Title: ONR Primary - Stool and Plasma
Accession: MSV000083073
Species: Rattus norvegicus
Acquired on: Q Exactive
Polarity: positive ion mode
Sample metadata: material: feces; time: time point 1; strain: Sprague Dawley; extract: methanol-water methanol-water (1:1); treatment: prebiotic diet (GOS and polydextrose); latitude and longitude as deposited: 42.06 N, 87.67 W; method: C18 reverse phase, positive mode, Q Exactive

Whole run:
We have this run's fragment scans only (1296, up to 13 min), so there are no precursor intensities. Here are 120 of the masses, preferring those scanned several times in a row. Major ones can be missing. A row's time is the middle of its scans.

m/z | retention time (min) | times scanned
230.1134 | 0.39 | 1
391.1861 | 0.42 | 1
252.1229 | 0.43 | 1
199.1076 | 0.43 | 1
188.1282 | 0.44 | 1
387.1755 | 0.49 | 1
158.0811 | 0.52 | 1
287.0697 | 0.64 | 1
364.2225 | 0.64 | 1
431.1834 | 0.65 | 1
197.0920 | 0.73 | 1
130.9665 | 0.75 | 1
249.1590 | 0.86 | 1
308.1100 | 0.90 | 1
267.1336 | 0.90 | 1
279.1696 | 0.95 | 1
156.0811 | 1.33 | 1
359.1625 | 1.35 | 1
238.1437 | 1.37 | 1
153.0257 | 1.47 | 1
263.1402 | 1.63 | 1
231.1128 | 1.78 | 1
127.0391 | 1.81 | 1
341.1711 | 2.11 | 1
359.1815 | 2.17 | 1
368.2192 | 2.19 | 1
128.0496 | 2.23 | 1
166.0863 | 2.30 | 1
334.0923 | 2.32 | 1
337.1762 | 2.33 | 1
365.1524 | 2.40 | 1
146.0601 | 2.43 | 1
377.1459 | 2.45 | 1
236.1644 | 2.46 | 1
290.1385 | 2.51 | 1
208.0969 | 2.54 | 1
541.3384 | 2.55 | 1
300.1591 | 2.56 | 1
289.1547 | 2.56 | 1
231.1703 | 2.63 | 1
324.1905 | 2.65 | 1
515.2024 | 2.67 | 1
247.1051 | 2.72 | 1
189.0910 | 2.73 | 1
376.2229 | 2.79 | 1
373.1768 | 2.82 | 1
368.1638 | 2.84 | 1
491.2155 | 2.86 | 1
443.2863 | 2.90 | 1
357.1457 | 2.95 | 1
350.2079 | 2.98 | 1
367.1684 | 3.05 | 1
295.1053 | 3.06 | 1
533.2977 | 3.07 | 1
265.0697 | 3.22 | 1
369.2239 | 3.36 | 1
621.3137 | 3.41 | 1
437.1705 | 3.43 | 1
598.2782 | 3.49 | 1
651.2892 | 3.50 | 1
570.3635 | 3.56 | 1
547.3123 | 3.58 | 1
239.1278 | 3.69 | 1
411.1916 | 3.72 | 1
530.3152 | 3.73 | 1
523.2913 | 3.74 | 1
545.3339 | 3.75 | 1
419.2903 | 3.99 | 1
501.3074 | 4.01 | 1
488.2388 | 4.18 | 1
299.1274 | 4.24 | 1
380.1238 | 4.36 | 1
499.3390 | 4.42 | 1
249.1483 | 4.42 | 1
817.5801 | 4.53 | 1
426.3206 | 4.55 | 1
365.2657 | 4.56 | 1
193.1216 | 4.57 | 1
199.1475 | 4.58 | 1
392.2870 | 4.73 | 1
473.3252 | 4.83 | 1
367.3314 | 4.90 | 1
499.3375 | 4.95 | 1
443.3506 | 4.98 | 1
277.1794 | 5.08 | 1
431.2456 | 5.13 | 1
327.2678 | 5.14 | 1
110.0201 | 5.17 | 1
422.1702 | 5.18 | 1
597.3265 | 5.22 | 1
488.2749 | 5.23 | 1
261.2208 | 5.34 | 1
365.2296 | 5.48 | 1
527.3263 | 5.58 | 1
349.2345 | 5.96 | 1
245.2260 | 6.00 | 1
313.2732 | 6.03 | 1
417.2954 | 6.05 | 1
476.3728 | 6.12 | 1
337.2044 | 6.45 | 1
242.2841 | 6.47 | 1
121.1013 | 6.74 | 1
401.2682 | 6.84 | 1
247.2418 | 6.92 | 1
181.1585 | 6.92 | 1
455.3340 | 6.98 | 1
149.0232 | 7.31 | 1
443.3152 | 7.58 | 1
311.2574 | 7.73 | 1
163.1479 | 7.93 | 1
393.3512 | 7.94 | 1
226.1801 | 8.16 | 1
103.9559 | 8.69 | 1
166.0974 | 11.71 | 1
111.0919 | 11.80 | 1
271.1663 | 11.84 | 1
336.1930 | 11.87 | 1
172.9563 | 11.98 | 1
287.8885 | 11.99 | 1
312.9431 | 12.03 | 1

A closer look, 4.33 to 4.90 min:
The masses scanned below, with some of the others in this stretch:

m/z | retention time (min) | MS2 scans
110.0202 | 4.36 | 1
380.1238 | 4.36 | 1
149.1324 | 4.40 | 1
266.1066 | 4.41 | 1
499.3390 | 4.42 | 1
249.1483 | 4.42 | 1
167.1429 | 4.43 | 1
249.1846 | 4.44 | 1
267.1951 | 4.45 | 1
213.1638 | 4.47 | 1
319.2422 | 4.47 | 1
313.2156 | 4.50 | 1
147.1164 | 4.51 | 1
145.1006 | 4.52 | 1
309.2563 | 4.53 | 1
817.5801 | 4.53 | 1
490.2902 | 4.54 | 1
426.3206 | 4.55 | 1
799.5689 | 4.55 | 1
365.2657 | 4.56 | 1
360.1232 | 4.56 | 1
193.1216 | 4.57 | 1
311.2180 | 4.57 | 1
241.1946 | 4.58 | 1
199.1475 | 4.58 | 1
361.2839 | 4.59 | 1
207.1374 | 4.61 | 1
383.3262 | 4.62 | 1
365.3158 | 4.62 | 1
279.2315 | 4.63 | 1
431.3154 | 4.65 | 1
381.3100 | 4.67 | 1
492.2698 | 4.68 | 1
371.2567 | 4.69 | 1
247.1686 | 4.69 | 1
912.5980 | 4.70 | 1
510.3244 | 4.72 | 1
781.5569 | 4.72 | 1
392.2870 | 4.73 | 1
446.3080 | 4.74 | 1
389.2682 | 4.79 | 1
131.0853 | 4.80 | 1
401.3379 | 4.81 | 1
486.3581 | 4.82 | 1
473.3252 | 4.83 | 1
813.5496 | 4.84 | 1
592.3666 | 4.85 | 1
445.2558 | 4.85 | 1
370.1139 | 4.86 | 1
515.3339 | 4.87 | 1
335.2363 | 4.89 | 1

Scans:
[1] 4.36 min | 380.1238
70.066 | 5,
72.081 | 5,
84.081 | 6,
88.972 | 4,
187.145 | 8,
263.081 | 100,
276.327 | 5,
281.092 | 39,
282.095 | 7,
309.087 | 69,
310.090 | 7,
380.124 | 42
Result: C20H18N3O5+; most likely C20H17N3O5 as [M+H]+. No structure assigned.
Ranked candidates for C20H17N3O5 [M+H]+: 20% CC(NC(=O)c1cc2c([nH]c3ccccc32)c(-c2ccc(CO)o2)n1)C(=O)O (in silico); 80% not listed
Assigned peaks: 380.124 = C20H18N3O5+ precursor; 309.087 = C17H13N2O4+; 281.092 = C16H13N2O3+; 263.081 = C16H11N2O2+; 84.081 = C5H10N+; 72.081 = C4H10N+; 70.066 = C4H8N+

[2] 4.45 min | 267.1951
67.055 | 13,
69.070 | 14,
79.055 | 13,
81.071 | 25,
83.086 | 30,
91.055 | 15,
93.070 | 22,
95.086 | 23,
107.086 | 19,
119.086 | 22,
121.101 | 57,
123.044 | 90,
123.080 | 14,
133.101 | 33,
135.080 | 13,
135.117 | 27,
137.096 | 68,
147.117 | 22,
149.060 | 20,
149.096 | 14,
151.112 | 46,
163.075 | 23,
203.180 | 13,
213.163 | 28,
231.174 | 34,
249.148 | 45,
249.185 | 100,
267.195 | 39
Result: Ion formula C16H27O3+; adduct and structure open.
Assigned peaks: 267.195 = C16H27O3+ precursor; 249.185 = C16H25O2+; 231.174 = C16H23O+; 203.180 = C15H23+; 151.112 = C10H15O+; 149.096 = C10H13O+; 147.117 = C11H15+; 137.096 = C9H13O+; 135.117 = C10H15+; 135.080 = C9H11O+; 133.101 = C10H13+; 123.080 = C8H11O+; 123.044 = C7H7O2+; 121.101 = C9H13+; 119.086 = C9H11+; 107.086 = C8H11+; 95.086 = C7H11+; 93.070 = C7H9+; 91.055 = C7H7+; 83.086 = C6H11+; 81.071 = C6H9+; 79.055 = C6H7+; 69.070 = C5H9+; 67.055 = C5H7+

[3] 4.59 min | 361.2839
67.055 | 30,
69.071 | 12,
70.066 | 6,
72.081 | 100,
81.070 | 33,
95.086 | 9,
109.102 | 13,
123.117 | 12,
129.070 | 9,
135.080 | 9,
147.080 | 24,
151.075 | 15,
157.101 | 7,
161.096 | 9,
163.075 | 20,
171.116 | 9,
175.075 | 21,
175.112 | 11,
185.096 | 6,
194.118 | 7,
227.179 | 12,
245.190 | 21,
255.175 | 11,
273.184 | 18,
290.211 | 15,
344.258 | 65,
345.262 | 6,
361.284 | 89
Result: Ion formula C22H37N2O2+; adduct and structure open.
Assigned peaks: 361.284 = C22H37N2O2+ precursor; 344.258 = C22H34NO2+; 273.184 = C18H25O2+; 245.190 = C17H25O+; 227.179 = C17H23+; 194.118 = C11H16NO2+; 185.096 = C13H13O+; 175.112 = C12H15O+; 175.075 = C11H11O2+; 163.075 = C10H11O2+; 161.096 = C11H13O+; 157.101 = C12H13+; 151.075 = C9H11O2+; 147.080 = C10H11O+; 135.080 = C9H11O+; 129.070 = C10H9+; 123.117 = C9H15+; 109.102 = C8H13+; 95.086 = C7H11+; 81.070 = C6H9+; 72.081 = C4H10N+; 70.066 = C4H8N+; 69.071 = C5H9+; 67.055 = C5H7+

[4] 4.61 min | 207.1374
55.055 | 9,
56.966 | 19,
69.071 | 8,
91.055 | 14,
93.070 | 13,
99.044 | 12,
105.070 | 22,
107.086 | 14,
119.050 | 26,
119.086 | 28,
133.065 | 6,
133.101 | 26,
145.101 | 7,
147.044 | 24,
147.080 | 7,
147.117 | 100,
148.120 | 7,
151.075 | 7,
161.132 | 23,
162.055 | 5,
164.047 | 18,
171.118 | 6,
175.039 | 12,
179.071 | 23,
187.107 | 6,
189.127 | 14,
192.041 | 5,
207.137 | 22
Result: Ion formula C13H19O2+; adduct and structure open.
Ranked candidates: 6% CC1(C)CCCC2=C1C1OC(=O)CC1C2 as [M+H]+; 5% CC1=CC23OC(=O)CC2CCCC3CC1 as [M+H]+; 4% Isopolisin B, CC1=CCC(C)(C2(C)CCC(=O)O2)CC1O as [M+H-H2O]+; 85% not listed
Assigned peaks: 207.137 = C13H19O2+ precursor; 189.127 = C13H17O+; 171.118 = C13H15+; 161.132 = C12H17+; 151.075 = C9H11O2+; 147.117 = C11H15+; 145.101 = C11H13+; 133.101 = C10H13+; 133.065 = C9H9O+; 119.086 = C9H11+; 119.050 = C8H7O+; 107.086 = C8H11+; 105.070 = C8H9+; 99.044 = C5H7O2+; 93.070 = C7H9+; 91.055 = C7H7+; 69.071 = C5H9+; 55.055 = C4H7+

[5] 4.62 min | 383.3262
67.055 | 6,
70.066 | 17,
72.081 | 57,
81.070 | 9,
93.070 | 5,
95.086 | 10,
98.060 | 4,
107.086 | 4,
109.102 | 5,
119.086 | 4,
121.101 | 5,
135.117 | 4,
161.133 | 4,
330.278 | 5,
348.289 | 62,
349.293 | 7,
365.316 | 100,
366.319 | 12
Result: C22H43N2O3+; most likely C22H42N2O3 as [M+H]+. No structure assigned.
Assigned peaks: 365.316 = C22H41N2O2+; 348.289 = C22H38NO2+; 330.278 = C22H36NO+; 161.133 = C12H17+; 135.117 = C10H15+; 121.101 = C9H13+; 119.086 = C9H11+; 109.102 = C8H13+; 107.086 = C8H11+; 98.060 = C5H8NO+; 95.086 = C7H11+; 93.070 = C7H9+; 81.070 = C6H9+; 72.081 = C4H10N+; 70.066 = C4H8N+; 67.055 = C5H7+

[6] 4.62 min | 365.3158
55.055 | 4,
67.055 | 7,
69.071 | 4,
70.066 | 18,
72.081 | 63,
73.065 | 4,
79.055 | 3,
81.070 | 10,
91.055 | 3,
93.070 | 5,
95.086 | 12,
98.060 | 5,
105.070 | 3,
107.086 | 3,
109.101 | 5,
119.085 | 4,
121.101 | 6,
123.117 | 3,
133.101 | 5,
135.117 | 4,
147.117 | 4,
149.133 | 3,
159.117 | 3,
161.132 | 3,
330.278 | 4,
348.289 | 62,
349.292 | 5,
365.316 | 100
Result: Comes out with scan 5, and together they fit one molecule, C22H42N2O3, as [M+H]+ there and [M+H-H2O]+ here. So this ion is probably C22H41N2O2+.
Assigned peaks: 365.316 = C22H41N2O2+ precursor; 348.289 = C22H38NO2+; 161.132 = C12H17+; 159.117 = C12H15+; 149.133 = C11H17+; 147.117 = C11H15+; 135.117 = C10H15+; 133.101 = C10H13+; 123.117 = C9H15+; 121.101 = C9H13+; 119.085 = C9H11+; 109.101 = C8H13+; 107.086 = C8H11+; 105.070 = C8H9+; 98.060 = C5H8NO+; 95.086 = C7H11+; 93.070 = C7H9+; 91.055 = C7H7+; 81.070 = C6H9+; 79.055 = C6H7+; 73.065 = C4H9O+; 72.081 = C4H10N+; 70.066 = C4H8N+; 69.071 = C5H9+; 67.055 = C5H7+; 55.055 = C4H7+

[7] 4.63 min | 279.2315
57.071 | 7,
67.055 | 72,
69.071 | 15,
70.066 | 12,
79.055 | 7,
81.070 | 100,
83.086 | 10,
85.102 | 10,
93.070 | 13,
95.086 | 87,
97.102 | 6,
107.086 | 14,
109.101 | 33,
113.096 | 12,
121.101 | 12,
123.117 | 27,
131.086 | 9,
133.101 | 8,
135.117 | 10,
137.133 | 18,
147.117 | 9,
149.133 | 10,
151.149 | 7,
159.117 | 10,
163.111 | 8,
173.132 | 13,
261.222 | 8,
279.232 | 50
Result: C18H32O3, seen as [M+H-H2O]+: FA 18:2;O. The places of the oxygens and of any double bond are not determined.
Assigned peaks: 279.232 = C18H31O2+ precursor; 261.222 = C18H29O+; 163.111 = C11H15O+; 151.149 = C11H19+; 149.133 = C11H17+; 147.117 = C11H15+; 137.133 = C10H17+; 135.117 = C10H15+; 133.101 = C10H13+; 131.086 = C10H11+; 123.117 = C9H15+; 121.101 = C9H13+; 113.096 = C7H13O+; 109.101 = C8H13+; 107.086 = C8H11+; 97.102 = C7H13+; 95.086 = C7H11+; 93.070 = C7H9+; 85.102 = C6H13+; 83.086 = C6H11+; 81.070 = C6H9+; 79.055 = C6H7+; 69.071 = C5H9+; 67.055 = C5H7+; 57.071 = C4H9+

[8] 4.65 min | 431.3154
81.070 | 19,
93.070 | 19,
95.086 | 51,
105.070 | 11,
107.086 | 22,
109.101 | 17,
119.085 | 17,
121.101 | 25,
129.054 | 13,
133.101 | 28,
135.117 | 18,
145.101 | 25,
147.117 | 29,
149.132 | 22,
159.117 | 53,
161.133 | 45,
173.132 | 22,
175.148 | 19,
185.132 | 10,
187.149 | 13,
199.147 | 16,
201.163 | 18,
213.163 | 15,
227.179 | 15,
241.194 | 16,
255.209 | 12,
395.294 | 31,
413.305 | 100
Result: Ion formula C27H43O4+; adduct and structure open.
Assigned peaks: 413.305 = C27H41O3+; 395.294 = C27H39O2+; 213.163 = C16H21+; 201.163 = C15H21+; 187.149 = C14H19+; 175.148 = C13H19+; 173.132 = C13H17+; 161.133 = C12H17+; 159.117 = C12H15+; 149.132 = C11H17+; 147.117 = C11H15+; 145.101 = C11H13+; 135.117 = C10H15+; 133.101 = C10H13+; 129.054 = C6H9O3+; 121.101 = C9H13+; 119.085 = C9H11+; 109.101 = C8H13+; 107.086 = C8H11+; 105.070 = C8H9+; 95.086 = C7H11+; 93.070 = C7H9+; 81.070 = C6H9+

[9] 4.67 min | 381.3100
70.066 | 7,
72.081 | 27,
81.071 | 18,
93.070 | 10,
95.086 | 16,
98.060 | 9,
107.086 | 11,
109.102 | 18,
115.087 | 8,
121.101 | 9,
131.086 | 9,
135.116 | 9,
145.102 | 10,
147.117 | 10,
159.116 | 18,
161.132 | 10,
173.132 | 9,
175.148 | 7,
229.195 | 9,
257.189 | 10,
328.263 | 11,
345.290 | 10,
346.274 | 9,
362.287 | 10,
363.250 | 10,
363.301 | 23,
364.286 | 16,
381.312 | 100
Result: C22H41N2O3+; most likely C22H40N2O3 as [M+H]+. No structure assigned.
Ranked candidates for C22H40N2O3 [M+H]+: 10% CCCCCC(O)C=CC1CCC(=O)C1CCCCC(=O)NCCCCN (in silico); 90% not listed
Assigned peaks: 381.312 = C22H41N2O3+ precursor; 364.286 = C22H38NO3+; 363.301 = C22H39N2O2+; 346.274 = C22H36NO2+; 345.290 = C22H37N2O+; 175.148 = C13H19+; 173.132 = C13H17+; 161.132 = C12H17+; 159.116 = C12H15+; 147.117 = C11H15+; 145.102 = C11H13+; 135.116 = C10H15+; 131.086 = C10H11+; 121.101 = C9H13+; 115.087 = C5H11N2O+; 109.102 = C8H13+; 107.086 = C8H11+; 98.060 = C5H8NO+; 95.086 = C7H11+; 93.070 = C7H9+; 81.071 = C6H9+; 72.081 = C4H10N+; 70.066 = C4H8N+

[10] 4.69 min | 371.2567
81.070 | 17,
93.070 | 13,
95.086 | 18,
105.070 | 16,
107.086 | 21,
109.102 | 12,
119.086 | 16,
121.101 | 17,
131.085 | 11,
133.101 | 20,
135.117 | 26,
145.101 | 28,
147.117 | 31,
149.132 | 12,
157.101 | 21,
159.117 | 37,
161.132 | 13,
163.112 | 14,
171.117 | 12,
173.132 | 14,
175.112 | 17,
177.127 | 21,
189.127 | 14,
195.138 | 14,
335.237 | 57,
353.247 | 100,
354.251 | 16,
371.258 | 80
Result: Ion formula C24H35O3+; adduct and structure open.
Assigned peaks: 371.258 = C24H35O3+ precursor; 353.247 = C24H33O2+; 335.237 = C24H31O+; 195.138 = C12H19O2+; 189.127 = C13H17O+; 177.127 = C12H17O+; 175.112 = C12H15O+; 173.132 = C13H17+; 171.117 = C13H15+; 163.112 = C11H15O+; 161.132 = C12H17+; 159.117 = C12H15+; 157.101 = C12H13+; 149.132 = C11H17+; 147.117 = C11H15+; 145.101 = C11H13+; 135.117 = C10H15+; 133.101 = C10H13+; 131.085 = C10H11+; 121.101 = C9H13+; 119.086 = C9H11+; 109.102 = C8H13+; 107.086 = C8H11+; 105.070 = C8H9+; 95.086 = C7H11+; 93.070 = C7H9+; 81.070 = C6H9+

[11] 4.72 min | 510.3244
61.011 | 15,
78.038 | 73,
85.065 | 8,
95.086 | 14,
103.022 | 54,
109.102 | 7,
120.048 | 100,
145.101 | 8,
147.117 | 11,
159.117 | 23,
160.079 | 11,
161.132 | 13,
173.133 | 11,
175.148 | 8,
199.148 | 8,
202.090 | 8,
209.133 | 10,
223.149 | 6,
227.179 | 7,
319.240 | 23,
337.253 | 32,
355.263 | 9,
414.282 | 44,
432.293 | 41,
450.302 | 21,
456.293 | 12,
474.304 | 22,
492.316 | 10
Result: C28H48NO5S+; most likely C28H47NO5S as [M+H]+. No structure assigned. Class: Steroids and steroid derivatives.
Ranked candidates for C28H47NO5S [M+H]+: 15% CC(=O)SCCNC(=O)CCC(C)C1CCC2C3C(O)C(O)C4CC(O)CCC4(C)C3CCC12C (in silico); 5% CC(=O)NCCSC(=O)CCC(C)C1CCC2C3C(O)C(O)C4CC(O)CCC4(C)C3CCC12C (in silico); 80% not listed
Assigned peaks: 492.316 = C28H46NO4S+; 474.304 = C28H44NO3S+; 456.293 = C28H42NO2S+; 432.293 = C26H42NO2S+; 414.282 = C26H40NOS+; 355.263 = C24H35O2+; 227.179 = C17H23+; 223.149 = C17H19+; 209.133 = C16H17+; 202.090 = C9H16NO2S+; 199.148 = C15H19+; 175.148 = C13H19+; 173.133 = C13H17+; 161.132 = C12H17+; 160.079 = C7H14NOS+; 159.117 = C12H15+; 147.117 = C11H15+; 145.101 = C11H13+; 120.048 = C4H10NOS+; 109.102 = C8H13+; 103.022 = C4H7OS+; 95.086 = C7H11+; 85.065 = C5H9O+; 78.038 = C2H8NS+; 61.011 = C2H5S+

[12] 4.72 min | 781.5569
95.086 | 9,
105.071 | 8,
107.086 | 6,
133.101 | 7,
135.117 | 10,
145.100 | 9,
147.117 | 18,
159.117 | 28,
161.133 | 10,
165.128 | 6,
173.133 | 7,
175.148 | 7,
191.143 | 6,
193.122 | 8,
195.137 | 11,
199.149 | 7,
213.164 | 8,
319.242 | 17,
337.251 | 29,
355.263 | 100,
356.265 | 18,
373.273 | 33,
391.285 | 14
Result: Ion formula C48H77O8+; adduct and structure open.
Assigned peaks: 391.285 = C24H39O4+; 355.263 = C24H35O2+; 319.242 = C24H31+; 213.164 = C16H21+; 199.149 = C15H19+; 193.122 = C12H17O2+; 191.143 = C13H19O+; 175.148 = C13H19+; 173.133 = C13H17+; 165.128 = C11H17O+; 161.133 = C12H17+; 159.117 = C12H15+; 147.117 = C11H15+; 135.117 = C10H15+; 133.101 = C10H13+; 107.086 = C8H11+; 105.071 = C8H9+; 95.086 = C7H11+

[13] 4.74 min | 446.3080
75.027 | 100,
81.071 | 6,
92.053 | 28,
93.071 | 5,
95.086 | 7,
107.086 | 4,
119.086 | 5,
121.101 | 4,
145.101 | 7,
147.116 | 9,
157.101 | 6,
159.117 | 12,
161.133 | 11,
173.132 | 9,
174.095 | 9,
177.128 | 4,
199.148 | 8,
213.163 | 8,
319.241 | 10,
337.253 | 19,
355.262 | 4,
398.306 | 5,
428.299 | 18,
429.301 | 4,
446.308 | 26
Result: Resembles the [M+H-2H2O]+ spectrum of Met-bMCA (CSCCC(NC(=O)CCC(C)C1CCC2C3C(O)C(O)C4CC(O)CCC4(C)C3CCC12C)C(=O)O, m/z 504.3142); the precursor differs by -C2H2O2. Ion formula C27H44NO2S+. The link is tentative.
Assigned peaks: 446.308 = C27H44NO2S+ precursor; 428.299 = C27H42NOS+; 398.306 = C26H40NO2+; 337.253 = C24H33O+; 213.163 = C16H21+; 199.148 = C15H19+; 177.128 = C12H17O+; 174.095 = C8H16NOS+; 173.132 = C13H17+; 161.133 = C12H17+; 159.117 = C12H15+; 157.101 = C12H13+; 147.116 = C11H15+; 145.101 = C11H13+; 121.101 = C9H13+; 119.086 = C9H11+; 107.086 = C8H11+; 95.086 = C7H11+; 92.053 = C3H10NS+; 81.071 = C6H9+; 75.027 = C3H7S+

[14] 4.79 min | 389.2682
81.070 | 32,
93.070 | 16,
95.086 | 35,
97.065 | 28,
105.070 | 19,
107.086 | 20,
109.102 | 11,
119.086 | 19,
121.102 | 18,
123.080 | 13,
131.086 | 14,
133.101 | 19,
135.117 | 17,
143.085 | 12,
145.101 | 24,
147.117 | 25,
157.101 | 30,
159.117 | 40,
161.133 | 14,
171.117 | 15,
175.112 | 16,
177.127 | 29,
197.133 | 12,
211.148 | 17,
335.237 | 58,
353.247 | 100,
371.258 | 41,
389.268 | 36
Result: Ion formula C24H37O4+; adduct and structure open. May be an in-source fragment.
Assigned peaks: 389.268 = C24H37O4+ precursor; 371.258 = C24H35O3+; 353.247 = C24H33O2+; 335.237 = C24H31O+; 211.148 = C16H19+; 197.133 = C15H17+; 177.127 = C12H17O+; 175.112 = C12H15O+; 171.117 = C13H15+; 161.133 = C12H17+; 159.117 = C12H15+; 157.101 = C12H13+; 147.117 = C11H15+; 145.101 = C11H13+; 143.085 = C11H11+; 135.117 = C10H15+; 133.101 = C10H13+; 131.086 = C10H11+; 123.080 = C8H11O+; 121.102 = C9H13+; 119.086 = C9H11+; 109.102 = C8H13+; 107.086 = C8H11+; 105.070 = C8H9+; 97.065 = C6H9O+; 95.086 = C7H11+; 93.070 = C7H9+; 81.070 = C6H9+

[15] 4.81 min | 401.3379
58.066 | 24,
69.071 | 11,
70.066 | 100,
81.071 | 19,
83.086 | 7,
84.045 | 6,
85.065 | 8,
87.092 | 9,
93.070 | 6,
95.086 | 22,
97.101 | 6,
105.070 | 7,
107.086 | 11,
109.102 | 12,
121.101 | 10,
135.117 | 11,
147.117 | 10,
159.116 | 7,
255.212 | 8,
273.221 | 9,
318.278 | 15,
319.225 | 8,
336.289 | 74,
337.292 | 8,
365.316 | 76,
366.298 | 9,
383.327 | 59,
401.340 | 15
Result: C22H45N2O4+; most likely C22H44N2O4 as [M+H]+. No structure assigned.
Assigned peaks: 401.340 = C22H45N2O4+ precursor; 383.327 = C22H43N2O3+; 365.316 = C22H41N2O2+; 336.289 = C21H38NO2+; 273.221 = C19H29O+; 255.212 = C19H27+; 147.117 = C11H15+; 135.117 = C10H15+; 121.101 = C9H13+; 109.102 = C8H13+; 107.086 = C8H11+; 105.070 = C8H9+; 97.101 = C7H13+; 95.086 = C7H11+; 93.070 = C7H9+; 87.092 = C4H11N2+; 85.065 = C5H9O+; 84.045 = C4H6NO+; 83.086 = C6H11+; 81.071 = C6H9+; 70.066 = C4H8N+; 69.071 = C5H9+; 58.066 = C3H8N+

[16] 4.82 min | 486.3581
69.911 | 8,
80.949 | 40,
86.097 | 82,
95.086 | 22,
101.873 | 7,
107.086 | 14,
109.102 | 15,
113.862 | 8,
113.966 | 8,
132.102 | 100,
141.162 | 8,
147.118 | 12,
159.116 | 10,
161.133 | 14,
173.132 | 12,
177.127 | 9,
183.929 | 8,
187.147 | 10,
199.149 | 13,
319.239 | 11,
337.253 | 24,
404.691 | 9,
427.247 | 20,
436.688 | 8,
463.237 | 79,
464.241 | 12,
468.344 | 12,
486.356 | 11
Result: Ion formula C30H48NO4+; adduct and structure open.
Assigned peaks: 486.356 = C30H48NO4+ precursor; 337.253 = C24H33O+; 199.149 = C15H19+; 177.127 = C12H17O+; 173.132 = C13H17+; 161.133 = C12H17+; 147.118 = C11H15+; 132.102 = C6H14NO2+; 109.102 = C8H13+; 107.086 = C8H11+; 95.086 = C7H11+; 86.097 = C5H12N+

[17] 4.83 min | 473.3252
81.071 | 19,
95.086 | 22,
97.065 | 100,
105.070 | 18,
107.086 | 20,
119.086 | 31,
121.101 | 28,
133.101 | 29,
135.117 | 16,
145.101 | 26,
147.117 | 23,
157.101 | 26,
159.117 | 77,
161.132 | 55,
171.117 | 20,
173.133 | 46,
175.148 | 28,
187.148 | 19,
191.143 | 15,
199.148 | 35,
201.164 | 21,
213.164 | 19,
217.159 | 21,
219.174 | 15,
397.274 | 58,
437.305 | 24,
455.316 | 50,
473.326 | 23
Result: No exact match. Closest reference: Asiatic Acid, CC1CCC2(C(=O)O)CCC3(C)C(=CCC4C5(C)CC(O)C(O)C(C)(CO)C5CCC43C)C2C1C ([M+H-H2O]+ 471.3469), shifted by +1.9793 (+O -CH2). That gives C29H45O5+. The formula is firmer than the structure.
Assigned peaks: 473.326 = C29H45O5+ precursor; 455.316 = C29H43O4+; 437.305 = C29H41O3+; 217.159 = C15H21O+; 213.164 = C16H21+; 201.164 = C15H21+; 199.148 = C15H19+; 191.143 = C13H19O+; 187.148 = C14H19+; 175.148 = C13H19+; 173.133 = C13H17+; 171.117 = C13H15+; 161.132 = C12H17+; 159.117 = C12H15+; 157.101 = C12H13+; 147.117 = C11H15+; 145.101 = C11H13+; 135.117 = C10H15+; 133.101 = C10H13+; 121.101 = C9H13+; 119.086 = C9H11+; 107.086 = C8H11+; 105.070 = C8H9+; 97.065 = C6H9O+; 95.086 = C7H11+; 81.071 = C6H9+

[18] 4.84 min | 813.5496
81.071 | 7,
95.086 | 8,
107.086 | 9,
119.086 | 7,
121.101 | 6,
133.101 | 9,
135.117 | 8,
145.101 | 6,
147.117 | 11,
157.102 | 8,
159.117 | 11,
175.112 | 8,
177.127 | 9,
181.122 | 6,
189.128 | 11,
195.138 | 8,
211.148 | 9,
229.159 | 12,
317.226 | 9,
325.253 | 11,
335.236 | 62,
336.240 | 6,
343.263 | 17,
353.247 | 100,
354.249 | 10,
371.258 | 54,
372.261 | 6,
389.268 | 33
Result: Ion formula C48H77O10+; adduct and structure open. Class: Steroids and steroid derivatives.
Assigned peaks: 389.268 = C24H37O4+; 371.258 = C24H35O3+; 353.247 = C24H33O2+; 343.263 = C23H35O2+; 335.236 = C24H31O+; 325.253 = C23H33O+; 317.226 = C24H29+; 229.159 = C16H21O+; 211.148 = C16H19+; 195.138 = C12H19O2+; 189.128 = C13H17O+; 181.122 = C11H17O2+; 177.127 = C12H17O+; 175.112 = C12H15O+; 159.117 = C12H15+; 157.102 = C12H13+; 147.117 = C11H15+; 145.101 = C11H13+; 135.117 = C10H15+; 133.101 = C10H13+; 121.101 = C9H13+; 119.086 = C9H11+; 107.086 = C8H11+; 95.086 = C7H11+; 81.071 = C6H9+

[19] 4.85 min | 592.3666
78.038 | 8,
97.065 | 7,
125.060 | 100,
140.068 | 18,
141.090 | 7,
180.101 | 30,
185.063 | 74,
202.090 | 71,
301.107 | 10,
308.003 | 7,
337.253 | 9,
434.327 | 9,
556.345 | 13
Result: Low-mass fragments fit 125.060 C7H9O2+, 97.065 C6H9O+. Formula: undetermined. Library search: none.

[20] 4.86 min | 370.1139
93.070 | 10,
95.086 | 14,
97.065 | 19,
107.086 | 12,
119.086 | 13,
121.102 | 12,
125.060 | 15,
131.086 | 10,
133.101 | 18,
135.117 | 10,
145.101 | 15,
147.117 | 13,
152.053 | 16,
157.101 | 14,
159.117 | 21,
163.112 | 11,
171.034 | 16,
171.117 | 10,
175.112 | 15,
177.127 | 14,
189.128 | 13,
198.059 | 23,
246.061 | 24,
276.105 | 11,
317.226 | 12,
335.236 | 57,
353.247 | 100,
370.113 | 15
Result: Low-mass fragments fit 163.112 C11H15O+, 159.117 C12H15+, 157.101 C12H13+, 147.117 C11H15+, 145.101 C11H13+, 135.117 C10H15+, 133.101 C10H13+, 131.086 C10H11+, 125.060 C7H9O2+, 121.102 C9H13+, 119.086 C9H11+, 107.086 C8H11+, 97.065 C6H9O+, 95.086 C7H11+, 93.070 C7H9+. Formula: undetermined. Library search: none.

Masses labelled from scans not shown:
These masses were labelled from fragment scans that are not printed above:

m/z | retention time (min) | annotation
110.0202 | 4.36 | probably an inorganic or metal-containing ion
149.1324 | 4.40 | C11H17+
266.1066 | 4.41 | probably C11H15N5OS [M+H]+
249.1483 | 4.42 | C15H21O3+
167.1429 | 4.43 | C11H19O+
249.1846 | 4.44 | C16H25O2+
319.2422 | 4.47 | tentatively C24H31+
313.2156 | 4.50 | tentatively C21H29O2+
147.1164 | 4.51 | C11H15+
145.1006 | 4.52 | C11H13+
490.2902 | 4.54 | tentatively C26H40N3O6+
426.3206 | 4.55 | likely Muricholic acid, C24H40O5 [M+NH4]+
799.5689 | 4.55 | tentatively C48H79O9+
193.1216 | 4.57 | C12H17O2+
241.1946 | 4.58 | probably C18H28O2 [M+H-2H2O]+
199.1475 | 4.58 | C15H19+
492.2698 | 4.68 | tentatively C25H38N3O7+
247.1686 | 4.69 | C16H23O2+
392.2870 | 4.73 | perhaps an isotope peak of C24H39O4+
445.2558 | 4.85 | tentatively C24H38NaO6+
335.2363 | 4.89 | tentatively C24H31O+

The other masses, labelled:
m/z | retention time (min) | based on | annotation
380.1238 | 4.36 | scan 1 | probably C20H17N3O5 [M+H]+
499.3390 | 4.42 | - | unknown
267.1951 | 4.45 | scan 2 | C16H27O3+
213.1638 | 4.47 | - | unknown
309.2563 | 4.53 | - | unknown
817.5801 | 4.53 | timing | probably [2M+H]+ of the molecule that gives 426.3206 (likely Muricholic acid)
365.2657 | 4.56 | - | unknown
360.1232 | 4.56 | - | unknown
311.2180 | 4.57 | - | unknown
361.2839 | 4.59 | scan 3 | C22H37N2O2+
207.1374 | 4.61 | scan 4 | C13H19O2+
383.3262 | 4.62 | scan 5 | probably C22H42N2O3 [M+H]+
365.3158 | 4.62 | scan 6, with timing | probably [M+H-H2O]+ of the molecule that gives 383.3262 (C22H42N2O3)
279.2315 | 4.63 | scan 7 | putatively FA 18:2;O, C18H32O3 [M+H-H2O]+
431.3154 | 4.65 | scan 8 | C27H43O4+
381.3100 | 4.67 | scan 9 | probably C22H40N2O3 [M+H]+
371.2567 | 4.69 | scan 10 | C24H35O3+
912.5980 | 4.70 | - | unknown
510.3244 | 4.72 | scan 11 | probably C28H47NO5S [M+H]+
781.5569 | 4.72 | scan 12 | C48H77O8+
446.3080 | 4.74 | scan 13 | C27H44NO2S+
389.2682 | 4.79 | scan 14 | C24H37O4+
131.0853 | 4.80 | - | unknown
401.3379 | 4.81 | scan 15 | probably C22H44N2O4 [M+H]+
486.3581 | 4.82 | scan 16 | C30H48NO4+
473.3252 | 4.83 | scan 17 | C29H45O5+
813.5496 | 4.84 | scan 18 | C48H77O10+
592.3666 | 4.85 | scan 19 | unknown
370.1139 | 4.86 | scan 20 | unknown
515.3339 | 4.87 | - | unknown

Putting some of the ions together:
- At 4.55 min, 2 masses probably come from one molecule, likely Muricholic acid (C24H40O5): 426.3206 [M+NH4]+ and 817.5801 [2M+H]+.
- At 4.62 min, 2 masses probably come from one molecule, C22H42N2O3: 383.3262 [M+H]+ and 365.3158 [M+H-H2O]+.